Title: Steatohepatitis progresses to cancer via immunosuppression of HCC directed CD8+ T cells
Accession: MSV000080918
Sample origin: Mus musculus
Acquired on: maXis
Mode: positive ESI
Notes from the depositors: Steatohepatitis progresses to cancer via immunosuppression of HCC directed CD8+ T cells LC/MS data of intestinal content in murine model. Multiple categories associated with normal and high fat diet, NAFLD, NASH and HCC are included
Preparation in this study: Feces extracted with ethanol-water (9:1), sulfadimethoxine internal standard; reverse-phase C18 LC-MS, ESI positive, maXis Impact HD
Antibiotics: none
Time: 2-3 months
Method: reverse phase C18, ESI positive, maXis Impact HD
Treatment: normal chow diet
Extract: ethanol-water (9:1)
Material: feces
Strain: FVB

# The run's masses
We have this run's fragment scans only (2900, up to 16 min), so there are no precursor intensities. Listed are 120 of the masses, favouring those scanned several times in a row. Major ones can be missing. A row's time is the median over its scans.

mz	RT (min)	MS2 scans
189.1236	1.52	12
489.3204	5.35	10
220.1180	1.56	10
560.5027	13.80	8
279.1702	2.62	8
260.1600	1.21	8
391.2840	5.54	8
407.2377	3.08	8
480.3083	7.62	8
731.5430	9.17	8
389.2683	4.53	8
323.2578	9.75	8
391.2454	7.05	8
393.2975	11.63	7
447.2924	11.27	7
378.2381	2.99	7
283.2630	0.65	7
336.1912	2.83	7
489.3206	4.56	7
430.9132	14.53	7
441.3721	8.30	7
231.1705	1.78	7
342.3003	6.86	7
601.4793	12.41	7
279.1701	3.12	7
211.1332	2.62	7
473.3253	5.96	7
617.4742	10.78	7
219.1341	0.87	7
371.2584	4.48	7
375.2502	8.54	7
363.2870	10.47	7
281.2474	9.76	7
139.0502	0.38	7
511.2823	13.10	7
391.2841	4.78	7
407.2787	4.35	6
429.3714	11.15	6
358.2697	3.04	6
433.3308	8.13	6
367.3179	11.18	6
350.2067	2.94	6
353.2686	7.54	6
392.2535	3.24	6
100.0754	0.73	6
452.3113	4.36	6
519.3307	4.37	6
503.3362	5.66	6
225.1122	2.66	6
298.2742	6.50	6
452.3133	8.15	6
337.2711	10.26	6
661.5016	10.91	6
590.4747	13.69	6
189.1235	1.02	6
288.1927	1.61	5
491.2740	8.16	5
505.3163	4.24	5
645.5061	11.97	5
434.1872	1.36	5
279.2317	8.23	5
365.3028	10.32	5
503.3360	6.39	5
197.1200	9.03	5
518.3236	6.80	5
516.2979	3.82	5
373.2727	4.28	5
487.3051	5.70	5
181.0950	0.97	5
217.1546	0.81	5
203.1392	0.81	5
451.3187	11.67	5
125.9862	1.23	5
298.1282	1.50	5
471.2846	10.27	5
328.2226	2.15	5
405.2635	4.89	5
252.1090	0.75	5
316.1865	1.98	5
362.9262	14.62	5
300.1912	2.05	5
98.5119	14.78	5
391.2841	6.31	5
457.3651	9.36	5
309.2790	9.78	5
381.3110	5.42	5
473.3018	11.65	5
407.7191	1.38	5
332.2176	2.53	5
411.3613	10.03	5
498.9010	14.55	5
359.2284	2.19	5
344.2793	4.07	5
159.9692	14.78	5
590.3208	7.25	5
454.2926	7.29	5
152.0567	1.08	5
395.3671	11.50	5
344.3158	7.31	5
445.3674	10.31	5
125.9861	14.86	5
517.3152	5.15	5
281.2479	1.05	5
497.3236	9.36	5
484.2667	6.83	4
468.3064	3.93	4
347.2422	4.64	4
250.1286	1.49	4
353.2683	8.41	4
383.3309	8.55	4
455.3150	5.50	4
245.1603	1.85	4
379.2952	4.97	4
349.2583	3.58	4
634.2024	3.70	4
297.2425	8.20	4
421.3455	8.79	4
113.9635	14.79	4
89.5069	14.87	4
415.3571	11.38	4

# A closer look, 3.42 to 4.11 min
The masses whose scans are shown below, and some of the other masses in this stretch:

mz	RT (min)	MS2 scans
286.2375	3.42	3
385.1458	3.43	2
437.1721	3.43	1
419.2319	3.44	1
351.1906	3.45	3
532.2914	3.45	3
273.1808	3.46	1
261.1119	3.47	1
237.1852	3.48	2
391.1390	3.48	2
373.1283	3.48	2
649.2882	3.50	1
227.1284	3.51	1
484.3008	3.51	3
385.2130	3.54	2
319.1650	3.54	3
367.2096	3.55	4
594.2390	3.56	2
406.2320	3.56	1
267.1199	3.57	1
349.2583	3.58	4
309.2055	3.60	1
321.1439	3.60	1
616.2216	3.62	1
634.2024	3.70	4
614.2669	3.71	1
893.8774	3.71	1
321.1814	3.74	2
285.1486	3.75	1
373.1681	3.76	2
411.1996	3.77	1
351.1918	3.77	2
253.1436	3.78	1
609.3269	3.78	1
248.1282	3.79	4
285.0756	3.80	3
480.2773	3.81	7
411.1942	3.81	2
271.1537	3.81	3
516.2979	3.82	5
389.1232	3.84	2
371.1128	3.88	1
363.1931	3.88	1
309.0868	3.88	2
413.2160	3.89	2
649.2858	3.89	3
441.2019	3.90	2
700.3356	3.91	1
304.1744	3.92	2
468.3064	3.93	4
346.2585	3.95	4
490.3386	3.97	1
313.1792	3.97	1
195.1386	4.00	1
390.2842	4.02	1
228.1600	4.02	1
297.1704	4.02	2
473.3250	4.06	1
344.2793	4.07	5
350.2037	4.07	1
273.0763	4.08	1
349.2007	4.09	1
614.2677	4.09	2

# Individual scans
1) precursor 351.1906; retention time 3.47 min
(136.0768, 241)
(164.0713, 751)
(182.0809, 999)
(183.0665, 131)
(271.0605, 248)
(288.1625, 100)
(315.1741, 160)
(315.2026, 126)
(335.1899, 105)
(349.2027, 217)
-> Likely formula C18H26N2O5 ([M+H]+, ion C18H27N2O5+). This scan alone may not settle the call. Estimated probability 0.74.
Assigned peaks: 182.0809 C9H12NO3+; 164.0713 C9H10NO2+

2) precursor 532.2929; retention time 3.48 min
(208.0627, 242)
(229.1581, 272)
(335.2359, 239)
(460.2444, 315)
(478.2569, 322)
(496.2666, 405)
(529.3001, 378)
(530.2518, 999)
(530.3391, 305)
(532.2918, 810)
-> Composition C26H46NO8S+; not identified further. This scan alone may not settle the call.

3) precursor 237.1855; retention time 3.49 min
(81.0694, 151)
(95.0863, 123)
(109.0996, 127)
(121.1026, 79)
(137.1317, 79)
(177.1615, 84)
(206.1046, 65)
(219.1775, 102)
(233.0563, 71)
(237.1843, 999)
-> Composition C15H25O2+; not identified further.

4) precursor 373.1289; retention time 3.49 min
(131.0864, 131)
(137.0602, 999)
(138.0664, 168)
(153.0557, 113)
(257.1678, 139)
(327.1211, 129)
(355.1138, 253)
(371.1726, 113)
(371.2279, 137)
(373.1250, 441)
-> Tentative composition C20H21O7+. Estimated probability 0.57.
Assigned peaks: 373.1250 C20H21O7+ (precursor); 327.1211 C19H19O5+ (CH2O2 lost); 137.0602 C8H9O2+; 131.0864 C10H11+
Candidates for C20H20O7 [M+H]+, with the chance of each: 0.09 COc1cc(C2OC(=O)C3C(c4ccc(O)c(OC)c4)OCC23)ccc1O; 0.07 COc1cc(CC2C(=O)OCC2c2cc(OC)c3c(c2)OCO3)ccc1O; 0.03 COc1cc(O)cc(C2OC(=O)C3C(c4cc(O)cc(OC)c4)OCC23)c1; 0.81 not listed

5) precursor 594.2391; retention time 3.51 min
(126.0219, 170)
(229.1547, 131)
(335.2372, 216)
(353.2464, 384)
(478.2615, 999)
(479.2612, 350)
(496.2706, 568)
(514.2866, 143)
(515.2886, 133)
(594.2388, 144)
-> Likely formula C26H43NO10S2 ([M+H]+, ion C26H44NO10S2+). Estimated probability 0.80. Likely class: Steroids and steroid derivatives.
Assigned peaks: 594.2388 C26H44NO10S2+ (precursor); 353.2464 C24H33O2+; 335.2372 C24H31O+; 126.0219 C2H8NO3S+
Candidates for C26H43NO10S2 [M+H]+, with the chance of each: 0.06 Taurocholenate sulfate, CC(C=CC(=O)NCCS(=O)(=O)O)C1CCC2C3C(O)CC4CC(OS(=O)(=O)O)CCC4(C)C3CC(O)C12C; 0.06 CC(CCC(=O)NCCS(=O)(=O)O)C1CCC2C3C(O)C=C4CC(OS(=O)(=O)O)CCC4(C)C3CC(O)C12C; 0.04 CC(CCC(=O)NCCS(=O)(=O)O)C1CCC2C3C(O)C(=O)C4CC(OS(=O)(=O)O)CCC4(C)C3CCC12C (in silico); 0.84 not listed

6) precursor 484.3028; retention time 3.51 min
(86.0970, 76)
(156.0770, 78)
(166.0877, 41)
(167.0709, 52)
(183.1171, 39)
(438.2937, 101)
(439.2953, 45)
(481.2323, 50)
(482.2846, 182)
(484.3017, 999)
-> By mass alone: 167.0709 C9H11O3+, 86.0970 C5H12N+. Often a marker: 86.0970 (leucine or isoleucine immonium); isomers are possible. No formula scored well. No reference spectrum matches.

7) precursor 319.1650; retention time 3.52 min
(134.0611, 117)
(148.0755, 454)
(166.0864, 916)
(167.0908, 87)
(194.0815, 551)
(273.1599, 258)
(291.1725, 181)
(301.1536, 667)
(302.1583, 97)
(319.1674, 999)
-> Losses from the precursor: H2O to 301.1536, CH2O2 to 273.1599. Ranked ion formulas (unconfirmed): C17H23N2O4+ 0.96. Top candidate: [M+H]+ of C17H22N2O4. Under C17H23N2O4+: assigned ions: 301.1536 C17H21N2O3+, 273.1599 C16H21N2O2+, 194.0815 C10H12NO3+, 166.0864 C9H12NO2+, 148.0755 C9H10NO+. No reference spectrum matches.

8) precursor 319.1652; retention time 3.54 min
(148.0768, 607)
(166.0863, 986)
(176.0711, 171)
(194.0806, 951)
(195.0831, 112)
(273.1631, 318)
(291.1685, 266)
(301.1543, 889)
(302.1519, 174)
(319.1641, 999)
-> Likely formula C17H22N2O4 ([M+H]+, ion C17H23N2O4+). This scan alone may not settle the call. Estimated probability 0.73.
Assigned peaks: 319.1641 C17H23N2O4+ (precursor); 301.1543 C17H21N2O3+ (H2O lost); 194.0806 C10H12NO3+; 176.0711 C10H10NO2+; 166.0863 C9H12NO2+
Candidates for C17H22N2O4 [M+H]+, with the chance of each: 0.11 CCc1c(Cc2[nH]c(C(=O)O)c(C)c2CC)[nH]c(C(=O)O)c1C; 0.89 not listed

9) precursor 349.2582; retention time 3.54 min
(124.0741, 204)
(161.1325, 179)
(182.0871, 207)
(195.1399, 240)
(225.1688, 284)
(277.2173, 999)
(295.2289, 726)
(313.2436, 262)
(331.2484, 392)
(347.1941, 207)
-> Composition C18H37O6+; not identified further.

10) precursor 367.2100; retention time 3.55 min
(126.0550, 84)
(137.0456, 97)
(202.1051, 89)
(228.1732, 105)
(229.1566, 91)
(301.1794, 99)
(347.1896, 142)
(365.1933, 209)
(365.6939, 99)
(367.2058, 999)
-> By mass alone: 137.0456 C5H5N4O+, 126.0550 C6H8NO2+. No formula scored well. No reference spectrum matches.

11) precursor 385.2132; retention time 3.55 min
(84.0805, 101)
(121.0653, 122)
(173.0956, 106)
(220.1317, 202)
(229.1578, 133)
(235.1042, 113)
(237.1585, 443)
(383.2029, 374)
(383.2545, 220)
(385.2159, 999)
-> By mass alone: 121.0653 C8H9O+, 84.0805 C5H10N+. Often a marker: 84.0805 (lysine or pipecolate immonium); isomers are possible. No formula scored well. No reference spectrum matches.

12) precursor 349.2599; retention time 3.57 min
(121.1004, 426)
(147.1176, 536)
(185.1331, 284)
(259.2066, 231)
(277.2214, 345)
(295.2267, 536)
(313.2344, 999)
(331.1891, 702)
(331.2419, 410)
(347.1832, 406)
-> Tentative composition C18H37O6+. This scan alone may not settle the call.

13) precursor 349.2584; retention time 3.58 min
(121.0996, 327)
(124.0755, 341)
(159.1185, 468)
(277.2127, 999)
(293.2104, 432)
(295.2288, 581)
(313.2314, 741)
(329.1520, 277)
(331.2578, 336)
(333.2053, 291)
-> Tentative composition C18H37O6+. Much of the strong signal is not assigned to this ion.

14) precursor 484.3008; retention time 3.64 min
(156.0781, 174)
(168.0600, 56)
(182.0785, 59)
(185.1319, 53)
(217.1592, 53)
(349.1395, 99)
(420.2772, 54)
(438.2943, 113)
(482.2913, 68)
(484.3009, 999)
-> Losses from the precursor: CH2O2 to 438.2943. No formula scored well. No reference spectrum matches.

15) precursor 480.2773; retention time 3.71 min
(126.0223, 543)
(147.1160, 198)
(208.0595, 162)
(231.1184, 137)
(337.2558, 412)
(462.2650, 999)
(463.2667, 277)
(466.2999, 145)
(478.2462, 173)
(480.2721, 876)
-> No formula scored well. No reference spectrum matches.

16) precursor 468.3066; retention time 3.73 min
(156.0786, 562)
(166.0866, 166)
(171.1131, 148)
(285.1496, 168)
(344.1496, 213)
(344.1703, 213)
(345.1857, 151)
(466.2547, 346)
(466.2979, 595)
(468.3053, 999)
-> Tentative composition C24H42N3O6+. This scan alone may not settle the call.

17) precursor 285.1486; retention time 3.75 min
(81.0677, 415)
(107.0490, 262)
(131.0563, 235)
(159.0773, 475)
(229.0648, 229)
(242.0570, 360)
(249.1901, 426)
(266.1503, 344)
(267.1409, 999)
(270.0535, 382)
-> Tentative composition C18H21O3+.

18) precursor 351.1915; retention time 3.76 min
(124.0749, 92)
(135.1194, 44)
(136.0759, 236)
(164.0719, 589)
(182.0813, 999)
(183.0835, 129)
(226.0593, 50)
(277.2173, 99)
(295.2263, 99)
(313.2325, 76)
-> Likely formula C18H26N2O5 ([M+H]+, ion C18H27N2O5+). This scan alone may not settle the call. Estimated probability 0.78.
Assigned peaks: 182.0813 C9H12NO3+; 136.0759 C8H10NO+; 124.0749 C7H10NO+

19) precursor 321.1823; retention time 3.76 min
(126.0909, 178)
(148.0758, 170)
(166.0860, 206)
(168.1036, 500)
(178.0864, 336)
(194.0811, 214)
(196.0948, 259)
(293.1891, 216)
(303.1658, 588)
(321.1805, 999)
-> Tentative composition C17H25N2O4+. This scan alone may not settle the call.

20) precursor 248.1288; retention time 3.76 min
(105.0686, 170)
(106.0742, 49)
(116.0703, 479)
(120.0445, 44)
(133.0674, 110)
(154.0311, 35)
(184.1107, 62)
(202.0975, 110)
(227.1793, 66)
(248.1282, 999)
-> Likely formula C14H17NO3 ([M+H]+, ion C14H18NO3+).

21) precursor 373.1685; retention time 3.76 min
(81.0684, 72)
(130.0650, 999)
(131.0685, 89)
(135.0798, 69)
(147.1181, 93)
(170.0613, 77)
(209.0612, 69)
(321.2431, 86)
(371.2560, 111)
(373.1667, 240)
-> By mass alone: 130.0650 C9H8N+. Often a marker: 130.0650 (indole methylene); isomers are possible. No formula scored well. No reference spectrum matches.

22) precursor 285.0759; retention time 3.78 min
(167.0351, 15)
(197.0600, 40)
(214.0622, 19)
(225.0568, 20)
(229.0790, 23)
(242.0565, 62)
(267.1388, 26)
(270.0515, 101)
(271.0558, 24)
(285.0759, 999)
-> Composition C16H13O5+; not identified further.

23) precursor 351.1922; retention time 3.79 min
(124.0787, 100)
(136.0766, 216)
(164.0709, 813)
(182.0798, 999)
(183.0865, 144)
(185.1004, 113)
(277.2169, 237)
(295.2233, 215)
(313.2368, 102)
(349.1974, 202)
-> Tentative composition C18H27N2O5+. This scan alone may not settle the call.

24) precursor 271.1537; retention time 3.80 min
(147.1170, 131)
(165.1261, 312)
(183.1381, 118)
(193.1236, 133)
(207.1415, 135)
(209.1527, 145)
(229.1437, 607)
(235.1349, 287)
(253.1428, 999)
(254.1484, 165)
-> Tentative composition C14H23O5+. This scan alone may not settle the call. Estimated probability 0.82.
Assigned peaks: 253.1428 C14H21O4+ (H2O lost); 229.1437 C12H21O4+ (C2H2O lost); 209.1527 C13H21O2+ (CH2O3 lost); 183.1381 C11H19O2+ (C3H4O3 lost); 147.1170 C11H15+

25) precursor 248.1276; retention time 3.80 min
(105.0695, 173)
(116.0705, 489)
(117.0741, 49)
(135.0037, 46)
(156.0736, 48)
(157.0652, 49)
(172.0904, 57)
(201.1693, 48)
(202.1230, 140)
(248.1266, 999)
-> Likely formula C14H17NO3 ([M+H]+, ion C14H18NO3+). Estimated probability 0.87. Likely class: Carboxylic acids and derivatives. This scan alone may not settle the call.
Assigned peaks: 248.1266 C14H18NO3+ (precursor); 202.1230 C13H16NO+ (CH2O2 lost); 157.0652 C11H9O+ (C3H9NO2 lost); 116.0705 C5H10NO2+; 105.0695 C8H9+
Candidates for C14H17NO3 [M+H]+, with the chance of each: 0.11 1-(3-phenylpropanoyl)pyrrolidine-2-carboxylic acid, O=C(O)C1CCCN1C(=O)CCc1ccccc1; 0.89 not listed

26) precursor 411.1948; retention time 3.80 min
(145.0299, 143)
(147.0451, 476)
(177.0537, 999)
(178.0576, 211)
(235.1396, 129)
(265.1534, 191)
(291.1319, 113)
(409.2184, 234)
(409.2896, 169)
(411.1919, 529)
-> No formula scored well. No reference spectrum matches.

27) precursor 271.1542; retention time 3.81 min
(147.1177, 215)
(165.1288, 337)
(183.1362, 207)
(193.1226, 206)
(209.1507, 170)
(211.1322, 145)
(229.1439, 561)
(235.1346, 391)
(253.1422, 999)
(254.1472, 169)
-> Tentative composition C14H23O5+. This scan alone may not settle the call.

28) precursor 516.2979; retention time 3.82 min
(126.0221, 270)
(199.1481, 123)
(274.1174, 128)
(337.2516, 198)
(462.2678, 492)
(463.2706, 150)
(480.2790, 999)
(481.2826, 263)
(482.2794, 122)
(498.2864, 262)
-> [M+H]+ of C26H45NO7S. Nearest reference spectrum taurohyocholic acid, CC(CCC(=O)NCCS(=O)(=O)O)C1CCC2C3C(O)C(O)C4CC(O)CCC4(C)C3CCC12C; the fit is partial, so an isomer is as likely. Alternative with the same formula: Taurocholic acid (CC(CCC(O)=NCCS(=O)(=O)O)C1CCC2C3C(O)CC4CC(O)CCC4(C)C3CC(O)C12C). Class: Steroids and steroid derivatives.
Assigned peaks: 498.2864 C26H44NO6S+ (H2O lost); 480.2790 C26H42NO5S+ (2 H2O lost); 462.2678 C26H40NO4S+ (3 H2O lost); 337.2516 C24H33O+; 126.0221 C2H8NO3S+

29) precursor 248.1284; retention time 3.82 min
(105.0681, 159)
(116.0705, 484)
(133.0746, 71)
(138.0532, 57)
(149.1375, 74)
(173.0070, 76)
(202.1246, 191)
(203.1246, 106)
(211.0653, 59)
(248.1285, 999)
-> Likely formula C14H17NO3 ([M+H]+, ion C14H18NO3+).

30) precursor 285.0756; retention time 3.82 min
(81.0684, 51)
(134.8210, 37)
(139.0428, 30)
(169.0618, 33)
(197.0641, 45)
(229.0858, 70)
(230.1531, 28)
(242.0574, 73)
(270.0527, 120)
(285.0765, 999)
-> Likely formula C16H12O5 ([M+H]+, ion C16H13O5+).

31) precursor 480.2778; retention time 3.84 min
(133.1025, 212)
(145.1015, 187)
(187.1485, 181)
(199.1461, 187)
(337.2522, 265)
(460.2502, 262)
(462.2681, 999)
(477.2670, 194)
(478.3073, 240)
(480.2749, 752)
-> Appears at about the same time as scan 28, and together they fit one molecule, C26H45NO7S, as [M+H]+ there and [M+H-2H2O]+ here. The ion is then C26H42NO5S+.

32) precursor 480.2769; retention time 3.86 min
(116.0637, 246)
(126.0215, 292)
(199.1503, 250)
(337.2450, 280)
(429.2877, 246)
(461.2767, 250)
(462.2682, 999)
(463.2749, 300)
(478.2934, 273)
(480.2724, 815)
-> Comes out with scan 28, and together they fit one molecule, C26H45NO7S, as [M+H]+ there and [M+H-2H2O]+ here. Going by this scan only: No formula scored well. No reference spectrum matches.

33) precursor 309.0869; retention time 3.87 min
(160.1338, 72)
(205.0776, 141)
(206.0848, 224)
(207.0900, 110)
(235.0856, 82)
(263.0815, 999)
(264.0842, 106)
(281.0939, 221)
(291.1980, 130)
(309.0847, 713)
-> Losses from the precursor: CH2O2 to 263.0815. By mass alone: 160.1338 C8H18NO2+. No formula scored well. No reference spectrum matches.

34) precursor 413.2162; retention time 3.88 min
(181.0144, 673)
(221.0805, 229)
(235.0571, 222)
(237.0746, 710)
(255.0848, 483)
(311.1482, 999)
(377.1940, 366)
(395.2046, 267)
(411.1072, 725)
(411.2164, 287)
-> Tentative composition C21H33O8+. This scan alone may not settle the call.

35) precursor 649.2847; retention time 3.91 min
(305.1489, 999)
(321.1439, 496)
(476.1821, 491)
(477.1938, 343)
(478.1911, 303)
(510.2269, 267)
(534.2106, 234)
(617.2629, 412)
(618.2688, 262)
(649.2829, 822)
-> No formula scored well. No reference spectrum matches.

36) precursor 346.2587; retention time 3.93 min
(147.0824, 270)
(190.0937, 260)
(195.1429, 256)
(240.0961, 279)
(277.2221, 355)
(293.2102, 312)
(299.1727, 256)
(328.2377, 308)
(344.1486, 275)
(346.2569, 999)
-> Tentative composition C18H36NO5+. This scan alone may not settle the call. Much of the strong signal is not assigned to this ion.

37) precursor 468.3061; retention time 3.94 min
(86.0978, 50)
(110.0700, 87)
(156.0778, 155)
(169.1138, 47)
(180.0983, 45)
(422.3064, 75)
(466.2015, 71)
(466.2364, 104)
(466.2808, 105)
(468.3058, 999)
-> Tentative composition C24H42N3O6+. This scan alone may not settle the call.

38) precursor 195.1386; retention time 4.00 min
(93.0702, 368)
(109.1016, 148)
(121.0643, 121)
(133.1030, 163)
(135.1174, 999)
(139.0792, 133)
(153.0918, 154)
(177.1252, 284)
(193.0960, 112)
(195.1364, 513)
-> Likely formula C12H18O2 ([M+H]+, ion C12H19O2+). Estimated probability 0.86.
Assigned peaks: 195.1364 C12H19O2+ (precursor); 153.0918 C9H13O2+ (C3H6 lost); 135.1174 C10H15+ (C2H4O2 lost); 121.0643 C8H9O+ (C4H10O lost); 109.1016 C8H13+ (C4H6O2 lost); 93.0702 C7H9+

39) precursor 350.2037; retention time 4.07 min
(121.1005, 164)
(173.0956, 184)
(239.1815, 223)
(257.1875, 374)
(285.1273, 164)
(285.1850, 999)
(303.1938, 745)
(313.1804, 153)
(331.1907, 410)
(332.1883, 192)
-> By mass alone: 121.1005 C9H13+. No formula scored well. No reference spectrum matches.

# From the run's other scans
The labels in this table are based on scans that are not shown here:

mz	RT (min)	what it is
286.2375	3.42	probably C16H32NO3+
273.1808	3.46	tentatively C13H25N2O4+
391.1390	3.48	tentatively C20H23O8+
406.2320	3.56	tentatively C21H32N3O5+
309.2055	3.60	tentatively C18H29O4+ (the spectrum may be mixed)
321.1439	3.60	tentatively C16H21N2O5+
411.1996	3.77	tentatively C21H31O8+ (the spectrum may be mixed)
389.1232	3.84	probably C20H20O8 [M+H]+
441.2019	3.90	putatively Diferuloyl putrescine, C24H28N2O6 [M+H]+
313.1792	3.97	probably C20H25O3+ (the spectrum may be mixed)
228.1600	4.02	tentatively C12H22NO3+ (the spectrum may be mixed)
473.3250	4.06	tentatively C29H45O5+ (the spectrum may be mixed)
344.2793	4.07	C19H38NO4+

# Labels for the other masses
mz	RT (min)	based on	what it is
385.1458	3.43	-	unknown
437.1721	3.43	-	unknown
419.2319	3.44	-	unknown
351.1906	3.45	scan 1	probably C18H26N2O5 [M+H]+
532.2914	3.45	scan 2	probably C26H46NO8S+
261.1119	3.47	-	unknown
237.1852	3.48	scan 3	probably C15H25O2+
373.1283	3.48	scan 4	tentatively C20H21O7+
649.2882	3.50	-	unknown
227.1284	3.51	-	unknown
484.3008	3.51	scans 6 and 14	unknown
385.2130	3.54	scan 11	unknown
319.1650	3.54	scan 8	probably C17H22N2O4 [M+H]+
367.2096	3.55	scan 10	unknown
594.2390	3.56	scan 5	probably C26H43NO10S2 [M+H]+
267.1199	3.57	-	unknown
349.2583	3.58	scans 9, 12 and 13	probably C18H37O6+
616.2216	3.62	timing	probably [M+Na]+ of the molecule that gives 594.2390 (C26H43NO10S2)
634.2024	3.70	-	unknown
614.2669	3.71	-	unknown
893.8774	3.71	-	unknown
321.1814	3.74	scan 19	tentatively C17H25N2O4+
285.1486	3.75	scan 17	tentatively C18H21O3+
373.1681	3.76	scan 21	unknown
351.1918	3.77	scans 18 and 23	probably C18H26N2O5 [M+H]+
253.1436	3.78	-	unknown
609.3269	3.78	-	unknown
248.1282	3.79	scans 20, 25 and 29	probably C14H17NO3 [M+H]+
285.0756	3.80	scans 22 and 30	probably C16H12O5 [M+H]+
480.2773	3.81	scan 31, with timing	probably [M+H-2H2O]+ of the molecule that gives 516.2979 (tentatively taurohyocholic acid or an isomer)
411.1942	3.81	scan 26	unknown
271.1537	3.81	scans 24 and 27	tentatively C14H23O5+
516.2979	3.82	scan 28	tentatively taurohyocholic acid or an isomer, C26H45NO7S [M+H]+
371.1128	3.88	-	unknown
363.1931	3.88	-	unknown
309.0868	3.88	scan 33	unknown
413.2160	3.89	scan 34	tentatively C21H33O8+
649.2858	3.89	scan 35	unknown
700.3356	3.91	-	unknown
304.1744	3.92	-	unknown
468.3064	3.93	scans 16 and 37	tentatively C24H42N3O6+
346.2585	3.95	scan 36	tentatively C18H36NO5+ (the spectrum may be mixed)
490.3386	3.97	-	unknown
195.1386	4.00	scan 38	probably C12H18O2 [M+H]+
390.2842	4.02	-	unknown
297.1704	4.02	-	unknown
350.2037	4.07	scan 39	unknown
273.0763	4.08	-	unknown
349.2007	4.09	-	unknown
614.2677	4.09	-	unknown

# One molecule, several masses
- At 3.56 min, 2 masses probably come from one molecule, C26H43NO10S2: 594.2390 [M+H]+ and 616.2216 [M+Na]+.
- At 3.82 min, 2 masses probably come from one molecule, tentatively taurohyocholic acid or an isomer (C26H45NO7S): 516.2979 [M+H]+ and 480.2773 [M+H-2H2O]+.